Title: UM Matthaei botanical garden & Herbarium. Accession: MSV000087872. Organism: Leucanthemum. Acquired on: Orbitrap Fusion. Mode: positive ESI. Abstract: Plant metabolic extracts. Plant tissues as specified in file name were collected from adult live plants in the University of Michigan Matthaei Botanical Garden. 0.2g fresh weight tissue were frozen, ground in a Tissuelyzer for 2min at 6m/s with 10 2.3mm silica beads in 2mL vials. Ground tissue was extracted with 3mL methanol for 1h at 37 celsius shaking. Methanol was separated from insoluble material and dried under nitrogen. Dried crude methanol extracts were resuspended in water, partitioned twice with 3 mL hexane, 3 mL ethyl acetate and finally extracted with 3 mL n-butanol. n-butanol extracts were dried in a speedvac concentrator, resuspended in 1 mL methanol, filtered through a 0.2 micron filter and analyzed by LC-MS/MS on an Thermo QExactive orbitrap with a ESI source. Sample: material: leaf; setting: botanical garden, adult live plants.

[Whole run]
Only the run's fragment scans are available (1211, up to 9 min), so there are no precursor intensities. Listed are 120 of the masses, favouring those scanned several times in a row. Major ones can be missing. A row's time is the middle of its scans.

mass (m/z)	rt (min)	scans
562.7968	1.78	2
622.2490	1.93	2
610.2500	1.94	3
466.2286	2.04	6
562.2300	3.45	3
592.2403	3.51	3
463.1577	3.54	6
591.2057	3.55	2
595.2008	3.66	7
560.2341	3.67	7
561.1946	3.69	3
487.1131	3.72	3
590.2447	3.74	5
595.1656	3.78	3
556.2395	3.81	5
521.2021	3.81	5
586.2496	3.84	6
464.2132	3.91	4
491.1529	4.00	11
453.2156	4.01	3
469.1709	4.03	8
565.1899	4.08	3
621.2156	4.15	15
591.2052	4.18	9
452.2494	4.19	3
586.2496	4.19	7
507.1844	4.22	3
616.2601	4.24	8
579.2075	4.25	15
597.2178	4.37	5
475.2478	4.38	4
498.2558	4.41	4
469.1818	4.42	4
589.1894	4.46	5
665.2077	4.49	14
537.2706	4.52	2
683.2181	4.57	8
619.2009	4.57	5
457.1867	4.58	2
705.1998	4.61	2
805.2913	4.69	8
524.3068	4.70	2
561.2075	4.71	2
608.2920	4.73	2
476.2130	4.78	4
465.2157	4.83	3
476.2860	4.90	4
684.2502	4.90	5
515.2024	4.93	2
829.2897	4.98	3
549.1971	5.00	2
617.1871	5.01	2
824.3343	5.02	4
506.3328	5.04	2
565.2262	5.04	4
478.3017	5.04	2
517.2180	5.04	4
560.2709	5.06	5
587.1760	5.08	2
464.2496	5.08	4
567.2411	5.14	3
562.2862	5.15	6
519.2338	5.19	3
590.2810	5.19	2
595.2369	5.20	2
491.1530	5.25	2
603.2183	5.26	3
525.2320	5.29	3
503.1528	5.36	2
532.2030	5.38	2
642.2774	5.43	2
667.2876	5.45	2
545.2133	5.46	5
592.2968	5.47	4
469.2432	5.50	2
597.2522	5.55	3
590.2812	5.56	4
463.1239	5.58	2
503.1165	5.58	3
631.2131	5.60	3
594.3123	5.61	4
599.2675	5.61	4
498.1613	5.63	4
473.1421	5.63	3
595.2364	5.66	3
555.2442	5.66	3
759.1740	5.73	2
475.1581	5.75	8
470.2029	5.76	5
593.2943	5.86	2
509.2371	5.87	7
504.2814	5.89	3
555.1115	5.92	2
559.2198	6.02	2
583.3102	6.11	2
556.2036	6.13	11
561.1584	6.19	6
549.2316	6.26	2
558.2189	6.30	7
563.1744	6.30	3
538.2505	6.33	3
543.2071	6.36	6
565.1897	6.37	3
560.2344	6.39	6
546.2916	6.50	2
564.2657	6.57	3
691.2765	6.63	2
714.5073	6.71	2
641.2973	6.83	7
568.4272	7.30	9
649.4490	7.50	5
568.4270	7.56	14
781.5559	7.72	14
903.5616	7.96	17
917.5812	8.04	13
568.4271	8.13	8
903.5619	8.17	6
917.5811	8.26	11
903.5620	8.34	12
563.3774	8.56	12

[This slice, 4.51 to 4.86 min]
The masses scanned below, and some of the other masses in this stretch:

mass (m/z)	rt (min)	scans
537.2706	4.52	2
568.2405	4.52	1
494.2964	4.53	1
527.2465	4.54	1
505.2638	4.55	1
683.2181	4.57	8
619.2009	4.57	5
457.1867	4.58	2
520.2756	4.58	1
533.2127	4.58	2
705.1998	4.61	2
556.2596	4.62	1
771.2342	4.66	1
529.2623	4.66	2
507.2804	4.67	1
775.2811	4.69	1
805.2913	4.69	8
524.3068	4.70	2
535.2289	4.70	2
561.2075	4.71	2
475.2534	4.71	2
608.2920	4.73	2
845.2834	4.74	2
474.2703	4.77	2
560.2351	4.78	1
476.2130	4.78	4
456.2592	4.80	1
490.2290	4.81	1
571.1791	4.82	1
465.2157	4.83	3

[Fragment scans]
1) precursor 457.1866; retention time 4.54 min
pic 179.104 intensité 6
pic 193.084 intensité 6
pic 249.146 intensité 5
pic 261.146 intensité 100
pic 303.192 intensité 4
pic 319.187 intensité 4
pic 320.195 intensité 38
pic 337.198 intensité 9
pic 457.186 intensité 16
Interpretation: Best ion formula, uncertain: C25H29O8+. This scan alone may not settle the call. Some main peaks are unassigned, so the spectrum may be mixed.

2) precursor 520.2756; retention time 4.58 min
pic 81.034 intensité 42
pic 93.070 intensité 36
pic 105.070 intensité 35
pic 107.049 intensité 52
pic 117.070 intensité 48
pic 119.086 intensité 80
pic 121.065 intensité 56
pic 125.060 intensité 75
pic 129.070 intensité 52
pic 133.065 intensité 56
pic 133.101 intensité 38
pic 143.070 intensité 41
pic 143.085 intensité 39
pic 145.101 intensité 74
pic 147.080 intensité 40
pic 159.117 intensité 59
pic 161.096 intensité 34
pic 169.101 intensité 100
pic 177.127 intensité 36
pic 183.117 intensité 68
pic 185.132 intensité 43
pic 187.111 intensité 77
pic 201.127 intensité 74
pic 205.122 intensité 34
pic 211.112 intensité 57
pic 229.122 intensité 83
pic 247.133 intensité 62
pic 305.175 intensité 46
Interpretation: C24H42NO11+; most likely C24H38O11 as [M+NH4]+. No structure assigned. (p = 0.93).
Peaks:
  m/z 81.034 C5H5O+
  m/z 93.070 C7H9+
  m/z 105.070 C8H9+
  m/z 107.049 C7H7O+
  m/z 117.070 C9H9+
  m/z 119.086 C9H11+
  m/z 121.065 C8H9O+
  m/z 125.060 C7H9O2+
  m/z 129.070 C10H9+
  m/z 133.065 C9H9O+
  m/z 133.101 C10H13+
  m/z 143.070 C7H11O3+
  m/z 143.085 C11H11+
  m/z 145.101 C11H13+
  m/z 147.080 C10H11O+
  m/z 159.117 C12H15+
  m/z 161.096 C11H13O+
  m/z 169.101 C13H13+
  m/z 177.127 C12H17O+
  m/z 183.117 C14H15+
  m/z 185.132 C14H17+
  m/z 187.111 C13H15O+
  m/z 201.127 C14H17O+
  m/z 205.122 C13H17O2+
  m/z 211.112 C15H15O+
  m/z 229.122 C15H17O2+
  m/z 247.133 C15H19O3+

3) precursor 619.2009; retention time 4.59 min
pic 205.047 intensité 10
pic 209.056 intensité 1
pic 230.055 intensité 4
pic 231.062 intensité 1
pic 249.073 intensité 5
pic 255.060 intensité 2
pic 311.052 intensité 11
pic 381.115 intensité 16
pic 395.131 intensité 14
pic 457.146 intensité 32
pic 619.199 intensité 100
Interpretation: C28H36NaO14+; most likely C28H36O14 as [M+Na]+. No structure assigned. (p = 0.98). Likely class: Lignan glycosides.
Structure candidates for C28H36O14 [M+Na]+, most likely first:
  0.11 COc1cc(C=CC=O)cc(OC)c1OC(CO)C(O)c1cc(OC)c(OC2OC(CO)C(O)C(O)C2O)c(OC)c1 (in silico)
  0.89 not listed
Peaks:
  m/z 205.047 C9H10NaO4+
  m/z 230.055 C11H11NaO4+•
  m/z 249.073 C11H14NaO5+
  m/z 311.052 C15H12NaO6+
  m/z 381.115 C16H22NaO9+
  m/z 395.131 C17H24NaO9+
  m/z 457.146 C22H26NaO9+
  m/z 619.199 C28H36NaO14+ precursor

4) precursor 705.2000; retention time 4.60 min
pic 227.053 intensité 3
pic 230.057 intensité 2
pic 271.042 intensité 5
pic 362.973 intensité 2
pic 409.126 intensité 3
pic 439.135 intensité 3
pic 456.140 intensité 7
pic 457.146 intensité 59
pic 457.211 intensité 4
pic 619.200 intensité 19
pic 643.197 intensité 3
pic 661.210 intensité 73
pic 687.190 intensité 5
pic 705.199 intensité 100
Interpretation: C31H38NaO17+; most likely C31H38O17 as [M+Na]+. No structure assigned. (p = 0.95).
Peaks:
  m/z 271.042 C9H12NaO8+
  m/z 409.126 C21H22NaO7+
  m/z 439.135 C22H24NaO8+
  m/z 457.146 C22H26NaO9+
  m/z 619.200 C28H36NaO14+ loss of C3H2O3
  m/z 661.210 C30H38NaO15+ loss of CO2
  m/z 687.190 C31H36NaO16+ loss of H2O
  m/z 705.199 C31H38NaO17+ precursor

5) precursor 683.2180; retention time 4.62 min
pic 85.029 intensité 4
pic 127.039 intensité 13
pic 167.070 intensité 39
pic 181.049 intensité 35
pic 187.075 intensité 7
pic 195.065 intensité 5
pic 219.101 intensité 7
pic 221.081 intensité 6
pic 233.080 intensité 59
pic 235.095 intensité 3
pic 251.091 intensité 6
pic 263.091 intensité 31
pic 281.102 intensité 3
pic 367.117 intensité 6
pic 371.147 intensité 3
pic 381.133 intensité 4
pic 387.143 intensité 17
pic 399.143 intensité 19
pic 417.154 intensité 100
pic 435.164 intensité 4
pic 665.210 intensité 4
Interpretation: Comes out with scan 4, and together they fit one molecule, C31H38O17, as [M+Na]+ there and [M+H]+ here. So this ion is probably C31H39O17+.
Peaks:
  m/z 127.039 C6H7O3+
  m/z 167.070 C9H11O3+
  m/z 181.049 C9H9O4+
  m/z 187.075 C12H11O2+
  m/z 195.065 C10H11O4+
  m/z 219.101 C13H15O3+
  m/z 221.081 C12H13O4+
  m/z 233.080 C13H13O4+
  m/z 251.091 C13H15O5+
  m/z 263.091 C14H15O5+
  m/z 367.117 C21H19O6+
  m/z 381.133 C22H21O6+
  m/z 387.143 C21H23O7+
  m/z 399.143 C22H23O7+
  m/z 417.154 C22H25O8+
  m/z 665.210 C31H37O16+ loss of H2O

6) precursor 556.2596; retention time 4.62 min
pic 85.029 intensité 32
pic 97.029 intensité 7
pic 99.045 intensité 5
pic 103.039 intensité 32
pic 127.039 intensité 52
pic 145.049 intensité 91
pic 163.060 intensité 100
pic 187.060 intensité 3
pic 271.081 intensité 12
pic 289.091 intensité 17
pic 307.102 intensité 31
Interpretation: Best ion formula, uncertain: C23H42NO14+. (p = 0.51).
Peaks:
  m/z 85.029 C4H5O2+
  m/z 97.029 C5H5O2+
  m/z 99.045 C5H7O2+
  m/z 103.039 C4H7O3+
  m/z 127.039 C6H7O3+
  m/z 145.049 C6H9O4+
  m/z 163.060 C6H11O5+
  m/z 271.081 C12H15O7+
  m/z 289.091 C12H17O8+
  m/z 307.102 C12H19O9+

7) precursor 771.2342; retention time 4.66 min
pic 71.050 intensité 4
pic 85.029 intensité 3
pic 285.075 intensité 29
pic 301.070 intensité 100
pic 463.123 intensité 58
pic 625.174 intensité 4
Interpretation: C34H43O20+; most likely C34H42O20 as [M+H]+. No structure assigned. (p = 0.94). Likely class: Flavonoids.
Peaks:
  m/z 71.050 C4H7O+
  m/z 285.075 C16H13O5+
  m/z 301.070 C16H13O6+
  m/z 463.123 C22H23O11+
  m/z 625.174 C28H33O16+

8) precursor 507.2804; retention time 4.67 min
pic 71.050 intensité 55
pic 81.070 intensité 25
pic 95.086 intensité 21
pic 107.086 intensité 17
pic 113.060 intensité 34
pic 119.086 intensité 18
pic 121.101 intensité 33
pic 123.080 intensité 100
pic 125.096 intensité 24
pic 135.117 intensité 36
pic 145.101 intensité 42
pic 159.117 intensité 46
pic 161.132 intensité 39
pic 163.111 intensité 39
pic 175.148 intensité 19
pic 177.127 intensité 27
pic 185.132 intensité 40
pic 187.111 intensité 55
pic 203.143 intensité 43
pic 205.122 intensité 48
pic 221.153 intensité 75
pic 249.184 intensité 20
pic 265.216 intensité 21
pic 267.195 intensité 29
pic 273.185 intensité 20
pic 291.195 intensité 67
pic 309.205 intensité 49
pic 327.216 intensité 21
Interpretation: Best ion formula, uncertain: C24H43O11+. This scan alone may not settle the call. (p = 0.83).
Peaks:
  m/z 71.050 C4H7O+
  m/z 81.070 C6H9+
  m/z 95.086 C7H11+
  m/z 107.086 C8H11+
  m/z 113.060 C6H9O2+
  m/z 119.086 C9H11+
  m/z 121.101 C9H13+
  m/z 123.080 C8H11O+
  m/z 125.096 C8H13O+
  m/z 135.117 C10H15+
  m/z 145.101 C11H13+
  m/z 159.117 C12H15+
  m/z 161.132 C12H17+
  m/z 163.111 C11H15O+
  m/z 175.148 C13H19+
  m/z 177.127 C12H17O+
  m/z 185.132 C14H17+
  m/z 187.111 C13H15O+
  m/z 203.143 C14H19O+
  m/z 205.122 C13H17O2+
  m/z 221.153 C14H21O2+
  m/z 249.184 C16H25O2+
  m/z 265.216 C17H29O2+
  m/z 267.195 C16H27O3+
  m/z 273.185 C18H25O2+
  m/z 309.205 C18H29O4+
  m/z 327.216 C18H31O5+

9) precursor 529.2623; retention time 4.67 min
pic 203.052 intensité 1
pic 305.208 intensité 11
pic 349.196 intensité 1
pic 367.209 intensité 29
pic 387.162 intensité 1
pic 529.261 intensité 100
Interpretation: C24H42NaO11+; most likely C24H42O11 as [M+Na]+. No structure assigned. (p = 0.98).
Peaks:
  m/z 305.208 C17H30NaO3+
  m/z 367.209 C18H32NaO6+
  m/z 529.261 C24H42NaO11+ precursor

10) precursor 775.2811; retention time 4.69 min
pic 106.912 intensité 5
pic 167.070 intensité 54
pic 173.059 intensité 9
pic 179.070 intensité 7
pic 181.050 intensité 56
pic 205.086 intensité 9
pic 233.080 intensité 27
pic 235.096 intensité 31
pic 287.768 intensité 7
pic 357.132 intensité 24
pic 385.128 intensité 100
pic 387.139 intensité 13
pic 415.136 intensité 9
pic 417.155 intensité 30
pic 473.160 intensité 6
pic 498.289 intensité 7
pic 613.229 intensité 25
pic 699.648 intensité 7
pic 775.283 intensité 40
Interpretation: Composition C38H47O17+; not identified further. (p = 0.97). Likely class: Lignan glycosides.
Peaks:
  m/z 167.070 C9H11O3+
  m/z 173.059 C11H9O2+
  m/z 179.070 C10H11O3+
  m/z 181.050 C9H9O4+
  m/z 205.086 C12H13O3+
  m/z 233.080 C13H13O4+
  m/z 235.096 C13H15O4+
  m/z 357.132 C20H21O6+
  m/z 385.128 C21H21O7+
  m/z 387.139 C28H19O2+
  m/z 417.155 C22H25O8+
  m/z 473.160 C28H25O7+
  m/z 613.229 C32H37O12+
  m/z 775.283 C38H47O17+ precursor

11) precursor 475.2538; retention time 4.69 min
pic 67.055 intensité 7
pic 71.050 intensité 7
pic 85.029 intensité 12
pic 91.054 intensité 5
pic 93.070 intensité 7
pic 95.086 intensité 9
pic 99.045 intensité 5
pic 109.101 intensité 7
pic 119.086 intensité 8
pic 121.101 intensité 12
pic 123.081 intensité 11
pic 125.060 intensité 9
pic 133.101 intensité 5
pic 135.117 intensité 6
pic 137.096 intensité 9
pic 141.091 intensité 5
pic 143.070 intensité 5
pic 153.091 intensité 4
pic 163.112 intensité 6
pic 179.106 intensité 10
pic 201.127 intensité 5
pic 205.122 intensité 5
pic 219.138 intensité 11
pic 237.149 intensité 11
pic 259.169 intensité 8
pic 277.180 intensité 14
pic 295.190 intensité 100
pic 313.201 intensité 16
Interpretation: C23H39O10+; most likely C23H38O10 as [M+H]+. No structure assigned. (p = 0.73).
Peaks:
  m/z 67.055 C5H7+
  m/z 71.050 C4H7O+
  m/z 85.029 C4H5O2+
  m/z 91.054 C7H7+
  m/z 93.070 C7H9+
  m/z 95.086 C7H11+
  m/z 99.045 C5H7O2+
  m/z 109.101 C8H13+
  m/z 119.086 C9H11+
  m/z 121.101 C9H13+
  m/z 123.081 C8H11O+
  m/z 125.060 C7H9O2+
  m/z 133.101 C10H13+
  m/z 135.117 C10H15+
  m/z 137.096 C9H13O+
  m/z 141.091 C8H13O2+
  m/z 143.070 C7H11O3+
  m/z 153.091 C9H13O2+
  m/z 163.112 C11H15O+
  m/z 179.106 C11H15O2+
  m/z 201.127 C14H17O+
  m/z 205.122 C13H17O2+
  m/z 219.138 C14H19O2+
  m/z 237.149 C14H21O3+
  m/z 259.169 C17H23O2+
  m/z 277.180 C17H25O3+
  m/z 295.190 C17H27O4+
  m/z 313.201 C17H29O5+

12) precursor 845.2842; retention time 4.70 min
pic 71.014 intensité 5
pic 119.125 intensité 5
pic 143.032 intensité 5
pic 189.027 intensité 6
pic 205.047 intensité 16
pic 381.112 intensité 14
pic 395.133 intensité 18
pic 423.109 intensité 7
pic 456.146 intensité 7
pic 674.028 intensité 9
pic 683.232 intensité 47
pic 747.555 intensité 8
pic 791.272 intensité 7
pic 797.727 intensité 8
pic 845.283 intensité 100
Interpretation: Best ion formula, uncertain: C39H50NaO19+. This ion alone may not settle the call. (p = 0.72).
Peaks:
  m/z 143.032 C4H8NaO4+
  m/z 205.047 C9H10NaO4+
  m/z 381.112 C25H17O4+
  m/z 683.232 C33H40NaO14+
  m/z 791.272 C36H48NaO18+ loss of C3H2O
  m/z 845.283 C39H50NaO19+ precursor

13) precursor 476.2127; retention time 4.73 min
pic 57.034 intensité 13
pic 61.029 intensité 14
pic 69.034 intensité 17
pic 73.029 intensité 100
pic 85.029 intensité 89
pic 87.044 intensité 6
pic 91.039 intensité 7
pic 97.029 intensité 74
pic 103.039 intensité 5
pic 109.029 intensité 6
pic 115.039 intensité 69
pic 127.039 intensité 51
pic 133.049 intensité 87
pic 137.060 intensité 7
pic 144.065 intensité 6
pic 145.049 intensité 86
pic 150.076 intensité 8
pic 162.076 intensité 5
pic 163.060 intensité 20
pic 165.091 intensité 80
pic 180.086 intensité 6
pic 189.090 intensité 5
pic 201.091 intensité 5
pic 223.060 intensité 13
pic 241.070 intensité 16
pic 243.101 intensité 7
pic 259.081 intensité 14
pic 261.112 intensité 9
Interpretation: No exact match. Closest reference: Glucopyranoside, 2-phenylethyl 2-O-beta-D-xylopyranosyl-, OCC1OC(OCCc2ccccc2)C(OC2OCC(O)C(O)C2O)C(O)C1O ([M+NH4]+ 434.2021), shifted by +42.0106 (+C2H2O). Formula C21H30O11, [M+NH4]+. Most simply an acetyl group added, position undetermined. Treat the relationship as a lead only.
Peaks:
  m/z 57.034 C3H5O+
  m/z 61.029 C2H5O2+
  m/z 69.034 C4H5O+
  m/z 73.029 C3H5O2+
  m/z 85.029 C4H5O2+
  m/z 87.044 C4H7O2+
  m/z 91.039 C3H7O3+
  m/z 97.029 C5H5O2+
  m/z 103.039 C4H7O3+
  m/z 109.029 C6H5O2+
  m/z 115.039 C5H7O3+
  m/z 127.039 C6H7O3+
  m/z 133.049 C5H9O4+
  m/z 145.049 C6H9O4+
  m/z 150.076 C5H12NO4+
  m/z 163.060 C6H11O5+
  m/z 180.086 C6H14NO5+
  m/z 189.090 C12H13O2+
  m/z 201.091 C13H13O2+
  m/z 223.060 C11H11O5+
  m/z 241.070 C11H13O6+
  m/z 243.101 C15H15O3+
  m/z 259.081 C11H15O7+
  m/z 261.112 C15H17O4+

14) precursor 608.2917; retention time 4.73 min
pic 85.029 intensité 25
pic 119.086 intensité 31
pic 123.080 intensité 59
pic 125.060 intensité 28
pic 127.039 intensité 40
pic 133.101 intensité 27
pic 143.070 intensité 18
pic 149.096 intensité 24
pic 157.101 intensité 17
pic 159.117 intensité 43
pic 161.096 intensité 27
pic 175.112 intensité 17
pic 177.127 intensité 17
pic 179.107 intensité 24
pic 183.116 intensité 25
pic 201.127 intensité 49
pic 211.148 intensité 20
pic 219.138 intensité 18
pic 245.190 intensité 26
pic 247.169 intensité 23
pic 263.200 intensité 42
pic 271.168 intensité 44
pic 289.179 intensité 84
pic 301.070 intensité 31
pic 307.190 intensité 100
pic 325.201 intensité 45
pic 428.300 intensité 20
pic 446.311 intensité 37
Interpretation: Composition C27H46NO14+; not identified further. (p = 0.97).
Peaks:
  m/z 85.029 C4H5O2+
  m/z 119.086 C9H11+
  m/z 123.080 C8H11O+
  m/z 125.060 C7H9O2+
  m/z 127.039 C6H7O3+
  m/z 133.101 C10H13+
  m/z 143.070 C7H11O3+
  m/z 149.096 C10H13O+
  m/z 157.101 C12H13+
  m/z 159.117 C12H15+
  m/z 161.096 C11H13O+
  m/z 175.112 C12H15O+
  m/z 177.127 C12H17O+
  m/z 179.107 C11H15O2+
  m/z 201.127 C14H17O+
  m/z 211.148 C16H19+
  m/z 219.138 C14H19O2+
  m/z 245.190 C17H25O+
  m/z 247.169 C16H23O2+
  m/z 263.200 C17H27O2+
  m/z 271.168 C18H23O2+
  m/z 289.179 C18H25O3+
  m/z 301.070 C16H13O6+
  m/z 307.190 C18H27O4+
  m/z 325.201 C18H29O5+
  m/z 428.300 C23H42NO6+
  m/z 446.311 C23H44NO7+

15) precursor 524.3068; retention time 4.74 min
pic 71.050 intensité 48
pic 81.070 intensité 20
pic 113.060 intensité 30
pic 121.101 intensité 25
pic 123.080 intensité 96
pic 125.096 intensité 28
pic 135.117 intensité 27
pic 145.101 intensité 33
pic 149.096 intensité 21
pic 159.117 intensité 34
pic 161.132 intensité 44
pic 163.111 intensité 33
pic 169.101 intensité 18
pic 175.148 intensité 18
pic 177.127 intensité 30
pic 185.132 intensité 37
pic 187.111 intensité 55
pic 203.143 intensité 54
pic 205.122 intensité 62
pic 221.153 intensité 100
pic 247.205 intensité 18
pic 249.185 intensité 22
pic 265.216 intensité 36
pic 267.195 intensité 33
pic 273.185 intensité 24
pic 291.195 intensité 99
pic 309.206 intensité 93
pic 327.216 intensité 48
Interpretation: Comes out with scan 9, and the two masses fit one molecule, C24H42O11, as [M+Na]+ there and [M+NH4]+ here. So this ion is probably C24H46NO11+.
Peaks:
  m/z 71.050 C4H7O+
  m/z 81.070 C6H9+
  m/z 113.060 C6H9O2+
  m/z 121.101 C9H13+
  m/z 123.080 C8H11O+
  m/z 125.096 C8H13O+
  m/z 135.117 C10H15+
  m/z 145.101 C11H13+
  m/z 149.096 C10H13O+
  m/z 159.117 C12H15+
  m/z 161.132 C12H17+
  m/z 163.111 C11H15O+
  m/z 169.101 C13H13+
  m/z 175.148 C13H19+
  m/z 177.127 C12H17O+
  m/z 185.132 C14H17+
  m/z 187.111 C13H15O+
  m/z 203.143 C14H19O+
  m/z 205.122 C13H17O2+
  m/z 221.153 C14H21O2+
  m/z 247.205 C17H27O+
  m/z 249.185 C16H25O2+
  m/z 265.216 C17H29O2+
  m/z 267.195 C16H27O3+
  m/z 273.185 C18H25O2+
  m/z 327.216 C18H31O5+

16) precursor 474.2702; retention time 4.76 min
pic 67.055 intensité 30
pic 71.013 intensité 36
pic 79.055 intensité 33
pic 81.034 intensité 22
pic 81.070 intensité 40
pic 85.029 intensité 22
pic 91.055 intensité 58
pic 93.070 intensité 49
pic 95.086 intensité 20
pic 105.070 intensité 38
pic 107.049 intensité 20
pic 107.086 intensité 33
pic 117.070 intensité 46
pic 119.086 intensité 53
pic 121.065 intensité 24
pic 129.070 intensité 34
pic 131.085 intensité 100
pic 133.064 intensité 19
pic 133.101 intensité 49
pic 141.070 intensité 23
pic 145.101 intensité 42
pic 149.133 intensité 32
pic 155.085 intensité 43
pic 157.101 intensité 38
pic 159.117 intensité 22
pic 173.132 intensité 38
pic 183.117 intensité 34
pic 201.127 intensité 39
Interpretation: Best ion formula, uncertain: C23H40NO9+. This scan alone may not settle the call. (p = 0.81).
Peaks:
  m/z 67.055 C5H7+
  m/z 71.013 C3H3O2+
  m/z 79.055 C6H7+
  m/z 81.034 C5H5O+
  m/z 81.070 C6H9+
  m/z 85.029 C4H5O2+
  m/z 91.055 C7H7+
  m/z 93.070 C7H9+
  m/z 95.086 C7H11+
  m/z 105.070 C8H9+
  m/z 107.049 C7H7O+
  m/z 107.086 C8H11+
  m/z 117.070 C9H9+
  m/z 119.086 C9H11+
  m/z 121.065 C8H9O+
  m/z 129.070 C10H9+
  m/z 131.085 C10H11+
  m/z 133.064 C9H9O+
  m/z 133.101 C10H13+
  m/z 141.070 C11H9+
  m/z 145.101 C11H13+
  m/z 149.133 C11H17+
  m/z 155.085 C12H11+
  m/z 157.101 C12H13+
  m/z 159.117 C12H15+
  m/z 173.132 C13H17+
  m/z 183.117 C14H15+
  m/z 201.127 C14H17O+

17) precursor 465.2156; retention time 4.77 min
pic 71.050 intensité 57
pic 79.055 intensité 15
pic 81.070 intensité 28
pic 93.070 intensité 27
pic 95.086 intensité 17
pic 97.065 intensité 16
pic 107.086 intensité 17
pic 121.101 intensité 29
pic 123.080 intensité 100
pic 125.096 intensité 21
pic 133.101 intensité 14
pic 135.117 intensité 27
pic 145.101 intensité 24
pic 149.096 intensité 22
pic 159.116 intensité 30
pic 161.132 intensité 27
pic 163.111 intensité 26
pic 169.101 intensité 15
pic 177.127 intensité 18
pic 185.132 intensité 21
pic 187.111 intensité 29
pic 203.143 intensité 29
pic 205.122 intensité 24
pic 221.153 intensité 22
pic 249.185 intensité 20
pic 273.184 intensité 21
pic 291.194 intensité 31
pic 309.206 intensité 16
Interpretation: Best ion formula, uncertain: C25H29N4O5+. This scan alone may not settle the call. (p = 0.67).
Peaks:
  m/z 71.050 C4H7O+
  m/z 79.055 C6H7+
  m/z 81.070 C6H9+
  m/z 93.070 C7H9+
  m/z 95.086 C7H11+
  m/z 97.065 C6H9O+
  m/z 107.086 C8H11+
  m/z 121.101 C9H13+
  m/z 123.080 C8H11O+
  m/z 125.096 C8H13O+
  m/z 133.101 C10H13+
  m/z 135.117 C10H15+
  m/z 145.101 C11H13+
  m/z 149.096 C10H13O+
  m/z 159.116 C12H15+
  m/z 161.132 C12H17+
  m/z 163.111 C11H15O+
  m/z 169.101 C13H13+
  m/z 177.127 C12H17O+
  m/z 185.132 C14H17+
  m/z 187.111 C13H15O+
  m/z 203.143 C14H19O+
  m/z 205.122 C13H17O2+
  m/z 221.153 C14H21O2+
  m/z 273.184 C18H25O2+
  m/z 309.206 C19H25N4+

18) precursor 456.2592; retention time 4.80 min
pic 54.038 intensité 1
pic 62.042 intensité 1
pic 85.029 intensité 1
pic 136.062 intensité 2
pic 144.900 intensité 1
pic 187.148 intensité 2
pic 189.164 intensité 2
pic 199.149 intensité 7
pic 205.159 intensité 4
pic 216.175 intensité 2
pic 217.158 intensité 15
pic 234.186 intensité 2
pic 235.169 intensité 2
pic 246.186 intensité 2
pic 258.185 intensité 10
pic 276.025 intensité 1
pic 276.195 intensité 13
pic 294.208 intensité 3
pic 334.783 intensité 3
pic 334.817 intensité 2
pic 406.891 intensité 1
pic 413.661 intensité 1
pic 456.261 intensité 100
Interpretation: Best ion formula, uncertain: C23H38NO8+. (p = 0.89).
Peaks:
  m/z 85.029 C4H5O2+
  m/z 187.148 C14H19+
  m/z 189.164 C14H21+
  m/z 199.149 C15H19+
  m/z 205.159 C14H21O+
  m/z 216.175 C15H22N+
  m/z 217.158 C15H21O+
  m/z 234.186 C15H24NO+
  m/z 235.169 C15H23O2+
  m/z 246.186 C16H24NO+
  m/z 258.185 C17H24NO+
  m/z 276.195 C17H26NO2+
  m/z 294.208 C17H28NO3+
  m/z 456.261 C23H38NO8+ precursor

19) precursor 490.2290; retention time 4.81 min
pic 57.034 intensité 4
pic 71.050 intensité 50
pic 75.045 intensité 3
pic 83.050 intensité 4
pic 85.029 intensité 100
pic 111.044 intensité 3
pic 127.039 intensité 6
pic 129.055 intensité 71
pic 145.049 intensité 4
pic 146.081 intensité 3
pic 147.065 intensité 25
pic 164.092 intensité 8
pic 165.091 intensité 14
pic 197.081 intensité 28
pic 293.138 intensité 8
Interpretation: [M+NH4]+ of C22H32O11; a weak lead is Eugenol rutinoside, C=CCc1ccc(OC2OC(COC3OC(C)C(O)C(O)C3O)C(O)C(O)C2O)c(OC)c1 or something close to it. (p = 0.52).
Structure candidates for C22H32O11 [M+NH4]+, most likely first:
  0.35 Eugenol rutinoside, C=CCc1ccc(OC2OC(COC3OC(C)C(O)C(O)C3O)C(O)C(O)C2O)c(OC)c1
  0.65 not listed
Peaks:
  m/z 71.050 C4H7O+
  m/z 83.050 C5H7O+
  m/z 85.029 C4H5O2+
  m/z 127.039 C6H7O3+
  m/z 129.055 C6H9O3+
  m/z 147.065 C6H11O4+
  m/z 164.092 C6H14NO4+
  m/z 165.091 C10H13O2+
  m/z 197.081 C10H13O4+
  m/z 293.138 C16H21O5+

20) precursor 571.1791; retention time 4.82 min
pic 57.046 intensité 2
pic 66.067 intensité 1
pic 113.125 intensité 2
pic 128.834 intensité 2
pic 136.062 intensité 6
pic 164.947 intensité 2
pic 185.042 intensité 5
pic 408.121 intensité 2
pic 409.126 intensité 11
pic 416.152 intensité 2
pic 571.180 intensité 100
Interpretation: Best ion formula, uncertain: C27H32NaO12+.

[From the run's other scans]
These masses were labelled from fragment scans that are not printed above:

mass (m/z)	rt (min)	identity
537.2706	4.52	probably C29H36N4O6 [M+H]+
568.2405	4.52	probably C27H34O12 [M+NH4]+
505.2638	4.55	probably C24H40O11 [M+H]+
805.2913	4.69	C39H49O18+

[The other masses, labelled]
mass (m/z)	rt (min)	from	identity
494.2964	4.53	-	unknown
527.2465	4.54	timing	probably [M+Na]+ of the molecule that gives 505.2638 (C24H40O11)
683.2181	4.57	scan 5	probably C31H38O17 [M+H]+
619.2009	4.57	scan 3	probably C28H36O14 [M+Na]+
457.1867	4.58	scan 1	tentatively C25H29O8+ (the spectrum may be mixed)
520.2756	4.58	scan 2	probably C24H38O11 [M+NH4]+
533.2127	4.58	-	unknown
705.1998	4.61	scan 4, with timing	probably [M+Na]+ of the molecule that gives 683.2181 (C31H38O17)
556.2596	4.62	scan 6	tentatively C23H42NO14+
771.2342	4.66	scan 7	probably C34H42O20 [M+H]+
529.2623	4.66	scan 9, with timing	probably [M+Na]+ of the molecule that gives 524.3068 (C24H42O11)
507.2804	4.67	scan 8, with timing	probably [M+H]+ of the molecule that gives 524.3068 (C24H42O11)
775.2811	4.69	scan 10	C38H47O17+
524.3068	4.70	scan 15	probably C24H42O11 [M+NH4]+
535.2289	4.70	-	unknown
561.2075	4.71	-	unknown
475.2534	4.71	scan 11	probably C23H38O10 [M+H]+
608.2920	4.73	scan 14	C27H46NO14+
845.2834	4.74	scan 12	tentatively C39H50NaO19+
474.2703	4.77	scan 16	tentatively C23H40NO9+
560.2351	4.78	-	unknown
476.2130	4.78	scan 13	probably C21H30O11 [M+NH4]+
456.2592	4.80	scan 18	tentatively C23H38NO8+
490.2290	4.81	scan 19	tentatively Eugenol rutinoside or an isomer, C22H32O11 [M+NH4]+
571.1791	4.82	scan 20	tentatively C27H32NaO12+
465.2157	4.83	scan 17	tentatively C25H29N4O5+

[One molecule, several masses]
- At 4.55 min, 2 masses probably come from one molecule, C24H40O11: 505.2638 [M+H]+ and 527.2465 [M+Na]+.
- At 4.57 min, 2 masses probably come from one molecule, C31H38O17: 683.2181 [M+H]+ and 705.1998 [M+Na]+.
- At 4.70 min, 3 masses probably come from one molecule, C24H42O11: 524.3068 [M+NH4]+, 507.2804 [M+H]+ and 529.2623 [M+Na]+.